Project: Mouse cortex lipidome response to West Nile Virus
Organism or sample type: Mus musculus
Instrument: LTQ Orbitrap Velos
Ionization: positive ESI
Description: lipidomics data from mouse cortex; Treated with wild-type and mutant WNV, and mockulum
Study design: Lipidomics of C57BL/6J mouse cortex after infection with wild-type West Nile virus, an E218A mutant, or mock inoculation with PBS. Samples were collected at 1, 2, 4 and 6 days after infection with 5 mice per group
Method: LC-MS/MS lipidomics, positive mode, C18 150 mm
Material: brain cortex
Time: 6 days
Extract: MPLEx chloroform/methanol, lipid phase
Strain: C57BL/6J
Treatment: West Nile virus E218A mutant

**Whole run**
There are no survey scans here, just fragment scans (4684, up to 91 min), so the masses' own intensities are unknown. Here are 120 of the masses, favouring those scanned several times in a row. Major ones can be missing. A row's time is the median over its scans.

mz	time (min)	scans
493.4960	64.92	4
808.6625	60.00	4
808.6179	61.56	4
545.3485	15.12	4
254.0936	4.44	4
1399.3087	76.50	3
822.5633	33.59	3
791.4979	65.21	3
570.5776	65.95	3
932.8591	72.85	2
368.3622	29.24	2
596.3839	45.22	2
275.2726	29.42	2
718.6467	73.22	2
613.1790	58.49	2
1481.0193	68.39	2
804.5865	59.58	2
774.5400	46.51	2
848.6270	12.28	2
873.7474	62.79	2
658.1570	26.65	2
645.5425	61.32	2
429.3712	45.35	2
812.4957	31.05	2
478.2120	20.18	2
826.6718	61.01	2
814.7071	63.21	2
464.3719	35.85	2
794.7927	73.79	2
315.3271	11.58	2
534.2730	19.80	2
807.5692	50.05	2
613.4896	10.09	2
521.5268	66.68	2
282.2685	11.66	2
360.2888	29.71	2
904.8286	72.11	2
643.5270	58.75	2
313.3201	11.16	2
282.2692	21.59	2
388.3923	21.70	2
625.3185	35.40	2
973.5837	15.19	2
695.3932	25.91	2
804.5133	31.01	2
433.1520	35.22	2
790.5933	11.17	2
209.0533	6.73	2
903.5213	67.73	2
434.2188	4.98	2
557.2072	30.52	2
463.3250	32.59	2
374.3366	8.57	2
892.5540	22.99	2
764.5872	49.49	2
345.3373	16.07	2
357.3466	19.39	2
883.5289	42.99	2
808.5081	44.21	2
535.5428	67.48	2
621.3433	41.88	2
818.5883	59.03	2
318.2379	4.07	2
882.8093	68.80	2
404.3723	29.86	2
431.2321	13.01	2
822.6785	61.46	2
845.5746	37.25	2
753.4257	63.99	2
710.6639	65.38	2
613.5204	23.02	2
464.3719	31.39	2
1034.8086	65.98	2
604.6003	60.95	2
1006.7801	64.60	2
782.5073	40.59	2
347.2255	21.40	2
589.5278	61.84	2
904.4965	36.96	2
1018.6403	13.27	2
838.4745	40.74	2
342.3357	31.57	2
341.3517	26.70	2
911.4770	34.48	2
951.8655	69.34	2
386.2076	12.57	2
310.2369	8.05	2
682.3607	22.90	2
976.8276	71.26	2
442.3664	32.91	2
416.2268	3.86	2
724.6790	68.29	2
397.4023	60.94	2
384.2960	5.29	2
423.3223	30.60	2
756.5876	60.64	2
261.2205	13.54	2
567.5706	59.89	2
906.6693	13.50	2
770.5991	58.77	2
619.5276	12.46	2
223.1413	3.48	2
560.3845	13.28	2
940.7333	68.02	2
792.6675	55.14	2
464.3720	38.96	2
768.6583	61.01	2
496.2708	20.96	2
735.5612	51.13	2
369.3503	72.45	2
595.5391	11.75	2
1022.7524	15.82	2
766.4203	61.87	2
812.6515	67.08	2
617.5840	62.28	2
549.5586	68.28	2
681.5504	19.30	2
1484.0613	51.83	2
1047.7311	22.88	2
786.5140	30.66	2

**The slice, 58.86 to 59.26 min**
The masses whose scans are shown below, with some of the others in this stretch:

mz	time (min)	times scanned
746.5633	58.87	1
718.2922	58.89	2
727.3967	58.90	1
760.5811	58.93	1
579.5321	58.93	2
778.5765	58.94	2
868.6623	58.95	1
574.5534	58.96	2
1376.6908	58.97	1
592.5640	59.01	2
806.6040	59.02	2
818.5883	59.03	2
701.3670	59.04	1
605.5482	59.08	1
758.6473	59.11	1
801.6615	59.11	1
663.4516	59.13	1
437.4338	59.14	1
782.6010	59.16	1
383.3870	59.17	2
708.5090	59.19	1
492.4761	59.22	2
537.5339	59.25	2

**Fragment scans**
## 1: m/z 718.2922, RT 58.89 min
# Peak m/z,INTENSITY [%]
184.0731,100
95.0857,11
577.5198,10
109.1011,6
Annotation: Small ions: 109.1011 C8H13+, 95.0857 C7H11+. Candidate ion formulas, none certain: C32H48NO17+ 0.10. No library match.

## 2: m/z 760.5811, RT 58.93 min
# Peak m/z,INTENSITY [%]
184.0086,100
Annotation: Best ion formula, uncertain: C42H83NO8P+.

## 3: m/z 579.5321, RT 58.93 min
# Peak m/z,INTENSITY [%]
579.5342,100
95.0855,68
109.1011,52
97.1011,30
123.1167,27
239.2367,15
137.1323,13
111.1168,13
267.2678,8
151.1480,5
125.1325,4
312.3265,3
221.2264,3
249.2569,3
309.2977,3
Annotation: Best ion formula, uncertain: C37H71O4+.
Annotated peaks:
- 95.0855 C7H11+
- 97.1011 C7H13+
- 109.1011 C8H13+
- 111.1168 C8H15+
- 123.1167 C9H15+
- 125.1325 C9H17+
- 137.1323 C10H17+
- 151.1480 C11H19+
- 221.2264 C16H29+
- 239.2367 C16H31O+
- 249.2569 C18H33+
- 267.2678 C18H35O+
- 579.5342 C37H71O4+ precursor

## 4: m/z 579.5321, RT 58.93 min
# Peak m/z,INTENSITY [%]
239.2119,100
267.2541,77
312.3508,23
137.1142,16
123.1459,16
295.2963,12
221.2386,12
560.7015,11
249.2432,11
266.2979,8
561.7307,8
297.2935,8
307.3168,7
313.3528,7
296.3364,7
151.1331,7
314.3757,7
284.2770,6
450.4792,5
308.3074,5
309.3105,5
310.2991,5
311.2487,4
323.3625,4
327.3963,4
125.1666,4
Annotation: Composition C37H71O4+; not identified further. This scan alone may not settle the call.

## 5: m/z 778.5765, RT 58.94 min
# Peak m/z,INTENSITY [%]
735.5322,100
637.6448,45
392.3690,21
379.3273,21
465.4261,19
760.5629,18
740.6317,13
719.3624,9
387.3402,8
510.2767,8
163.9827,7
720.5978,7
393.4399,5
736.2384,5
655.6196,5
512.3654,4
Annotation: Best ion formula, uncertain: C45H81NO7P+. This scan alone may not settle the call.

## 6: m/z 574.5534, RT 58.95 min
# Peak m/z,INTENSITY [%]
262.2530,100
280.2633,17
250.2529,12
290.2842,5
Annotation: Composition C38H72NO2+; not identified further. Class: Fatty Acyls.
Annotated peaks:
- 250.2529 C17H32N+
- 262.2530 C18H32N+
- 280.2633 C18H34NO+
- 290.2842 C20H36N+

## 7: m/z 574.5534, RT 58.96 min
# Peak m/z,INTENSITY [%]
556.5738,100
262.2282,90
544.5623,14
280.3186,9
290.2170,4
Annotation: Composition C38H72NO2+; not identified further. This scan alone may not settle the call.

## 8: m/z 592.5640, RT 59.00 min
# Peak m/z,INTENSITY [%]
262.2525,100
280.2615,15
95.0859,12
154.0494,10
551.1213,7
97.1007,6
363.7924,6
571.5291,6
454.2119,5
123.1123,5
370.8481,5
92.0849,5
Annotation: Tentatively the lipid Cer 38:2;O2 (C38H73NO3, [M+H]+).
Annotated peaks:
- 95.0859 C7H11+
- 97.1007 C7H13+
- 262.2525 C18H32N+

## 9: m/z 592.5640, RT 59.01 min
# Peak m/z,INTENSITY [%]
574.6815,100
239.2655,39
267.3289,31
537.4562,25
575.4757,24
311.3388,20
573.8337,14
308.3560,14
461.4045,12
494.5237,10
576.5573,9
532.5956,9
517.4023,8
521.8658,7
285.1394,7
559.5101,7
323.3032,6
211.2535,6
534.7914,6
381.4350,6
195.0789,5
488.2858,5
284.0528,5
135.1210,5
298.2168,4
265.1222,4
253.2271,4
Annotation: Composition C38H74NO3+; not identified further. This scan alone may not settle the call. Much of the strong signal is not assigned to this ion.

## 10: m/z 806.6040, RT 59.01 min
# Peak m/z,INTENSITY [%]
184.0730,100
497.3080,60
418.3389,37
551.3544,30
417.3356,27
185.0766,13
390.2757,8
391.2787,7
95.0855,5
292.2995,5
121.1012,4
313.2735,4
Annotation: Best ion formula, uncertain: C47H85NO7P+. This scan alone may not settle the call.

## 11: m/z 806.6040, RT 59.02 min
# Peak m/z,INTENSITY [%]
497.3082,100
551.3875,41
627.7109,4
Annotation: Best ion formula, uncertain: C47H85NO7P+.

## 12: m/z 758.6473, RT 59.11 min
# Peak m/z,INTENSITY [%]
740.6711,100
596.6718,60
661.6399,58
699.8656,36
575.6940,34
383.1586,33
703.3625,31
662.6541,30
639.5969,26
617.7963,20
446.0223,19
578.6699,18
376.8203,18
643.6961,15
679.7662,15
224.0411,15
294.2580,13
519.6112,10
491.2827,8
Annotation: Composition C44H88NO8+; not identified further. This scan alone may not settle the call.

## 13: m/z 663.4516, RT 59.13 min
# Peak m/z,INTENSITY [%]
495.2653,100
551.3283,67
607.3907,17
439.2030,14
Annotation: [M+H]+ of C42H63O4P, probably Tris(2,4-di-tert-butylphenyl)phosphate, CC(C)(C)c1ccc(OP(=O)(Oc2ccc(C(C)(C)C)cc2C(C)(C)C)Oc2ccc(C(C)(C)C)cc2C(C)(C)C)c(C(C)(C)C)c1. Class: Organic phosphoric acids and derivatives.
Candidates for C42H63O4P [M+H]+, with the chance of each:
- Tris(2,4-di-tert-butylphenyl)phosphate, CC(C)(C)c1ccc(OP(=O)(Oc2ccc(C(C)(C)C)cc2C(C)(C)C)Oc2ccc(C(C)(C)C)cc2C(C)(C)C)c(C(C)(C)C)c1 (0.80)
- tris(3,5-ditert-butylphenyl) phosphate, CC(C)(C)c1cc(OP(=O)(Oc2cc(C(C)(C)C)cc(C(C)(C)C)c2)Oc2cc(C(C)(C)C)cc(C(C)(C)C)c2)cc(C(C)(C)C)c1 (0.04)
- not listed (0.16)
Annotated peaks:
- 439.2030 C26H32O4P+
- 495.2653 C30H40O4P+
- 551.3283 C34H48O4P+
- 607.3907 C38H56O4P+ loss of C4H8

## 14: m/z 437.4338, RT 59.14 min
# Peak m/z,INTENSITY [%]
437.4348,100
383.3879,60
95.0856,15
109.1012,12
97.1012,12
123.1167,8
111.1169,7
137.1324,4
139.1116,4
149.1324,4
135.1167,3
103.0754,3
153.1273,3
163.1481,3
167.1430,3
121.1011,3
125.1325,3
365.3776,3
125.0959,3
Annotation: Best ion formula, uncertain: C29H57O2+. This ion alone may not settle the call.
Annotated peaks:
- 95.0856 C7H11+
- 97.1012 C7H13+
- 103.0754 C5H11O2+
- 109.1012 C8H13+
- 111.1169 C8H15+
- 121.1011 C9H13+
- 123.1167 C9H15+
- 125.0959 C8H13O+
- 125.1325 C9H17+
- 135.1167 C10H15+
- 137.1324 C10H17+
- 139.1116 C9H15O+
- 149.1324 C11H17+
- 153.1273 C10H17O+
- 163.1481 C12H19+
- 167.1430 C11H19O+
- 365.3776 C25H49O+ loss of C4H8O
- 383.3879 C25H51O2+ loss of C4H6
- 437.4348 C29H57O2+ precursor

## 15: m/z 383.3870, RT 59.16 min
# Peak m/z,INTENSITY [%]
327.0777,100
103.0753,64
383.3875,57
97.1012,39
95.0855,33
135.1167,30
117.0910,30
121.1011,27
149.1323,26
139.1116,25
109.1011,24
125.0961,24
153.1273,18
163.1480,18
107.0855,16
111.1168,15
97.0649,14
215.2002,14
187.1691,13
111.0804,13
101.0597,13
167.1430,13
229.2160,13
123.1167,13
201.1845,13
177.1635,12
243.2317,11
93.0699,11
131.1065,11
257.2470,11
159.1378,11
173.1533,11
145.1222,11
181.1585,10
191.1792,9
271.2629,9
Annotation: C25H51O2+; most likely C25H50O2 as [M+H]+. No structure assigned.
Candidates for C25H50O2 [M+H]+, with the chance of each:
- Methyl tetracosanoate, CCCCCCCCCCCCCCCCCCCCCCCC(=O)OC (0.38)
- not listed (0.62)
Annotated peaks:
- 93.0699 C7H9+
- 95.0855 C7H11+
- 97.0649 C6H9O+
- 97.1012 C7H13+
- 101.0597 C5H9O2+
- 103.0753 C5H11O2+
- 107.0855 C8H11+
- 109.1011 C8H13+
- 111.0804 C7H11O+
- 111.1168 C8H15+
- 117.0910 C6H13O2+
- 121.1011 C9H13+
- 123.1167 C9H15+
- 125.0961 C8H13O+
- 131.1065 C7H15O2+
- 135.1167 C10H15+
- 139.1116 C9H15O+
- 145.1222 C8H17O2+
- 149.1323 C11H17+
- 153.1273 C10H17O+
- 159.1378 C9H19O2+
- 163.1480 C12H19+
- 167.1430 C11H19O+
- 173.1533 C10H21O2+
- 177.1635 C13H21+
- 181.1585 C12H21O+
- 187.1691 C11H23O2+
- 191.1792 C14H23+
- 201.1845 C12H25O2+
- 215.2002 C13H27O2+
- 229.2160 C14H29O2+
- 243.2317 C15H31O2+
- 257.2470 C16H33O2+
- 271.2629 C17H35O2+
- 383.3875 C25H51O2+ precursor

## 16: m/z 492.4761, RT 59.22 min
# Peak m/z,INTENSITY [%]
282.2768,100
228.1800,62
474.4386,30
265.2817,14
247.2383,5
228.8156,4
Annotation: Best ion formula, uncertain: C32H62NO2+.

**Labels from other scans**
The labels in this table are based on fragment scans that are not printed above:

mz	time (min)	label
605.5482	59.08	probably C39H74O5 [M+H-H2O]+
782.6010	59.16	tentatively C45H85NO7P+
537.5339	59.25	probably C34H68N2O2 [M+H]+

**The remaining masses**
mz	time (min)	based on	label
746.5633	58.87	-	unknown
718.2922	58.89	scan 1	unknown
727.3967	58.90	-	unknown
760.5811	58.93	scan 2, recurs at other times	tentatively C42H83NO8P+ (perhaps background, or a peak's tail)
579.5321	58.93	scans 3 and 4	tentatively C37H71O4+
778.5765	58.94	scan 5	tentatively C45H81NO7P+
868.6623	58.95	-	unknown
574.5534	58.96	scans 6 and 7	C38H72NO2+
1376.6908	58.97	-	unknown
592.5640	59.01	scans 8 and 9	tentatively Cer 38:2;O2, C38H73NO3 [M+H]+
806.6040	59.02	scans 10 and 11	tentatively C47H85NO7P+
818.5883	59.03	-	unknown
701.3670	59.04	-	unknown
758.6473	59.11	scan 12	probably C44H88NO8+
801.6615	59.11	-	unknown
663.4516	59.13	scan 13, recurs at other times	likely Tris(2,4-di-tert-butylphenyl)phosphate, C42H63O4P [M+H]+, usually a lab contaminant (perhaps background, or a peak's tail)
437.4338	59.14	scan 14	tentatively C29H57O2+
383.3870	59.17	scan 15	probably C25H50O2 [M+H]+
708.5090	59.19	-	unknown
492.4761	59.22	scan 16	tentatively C32H62NO2+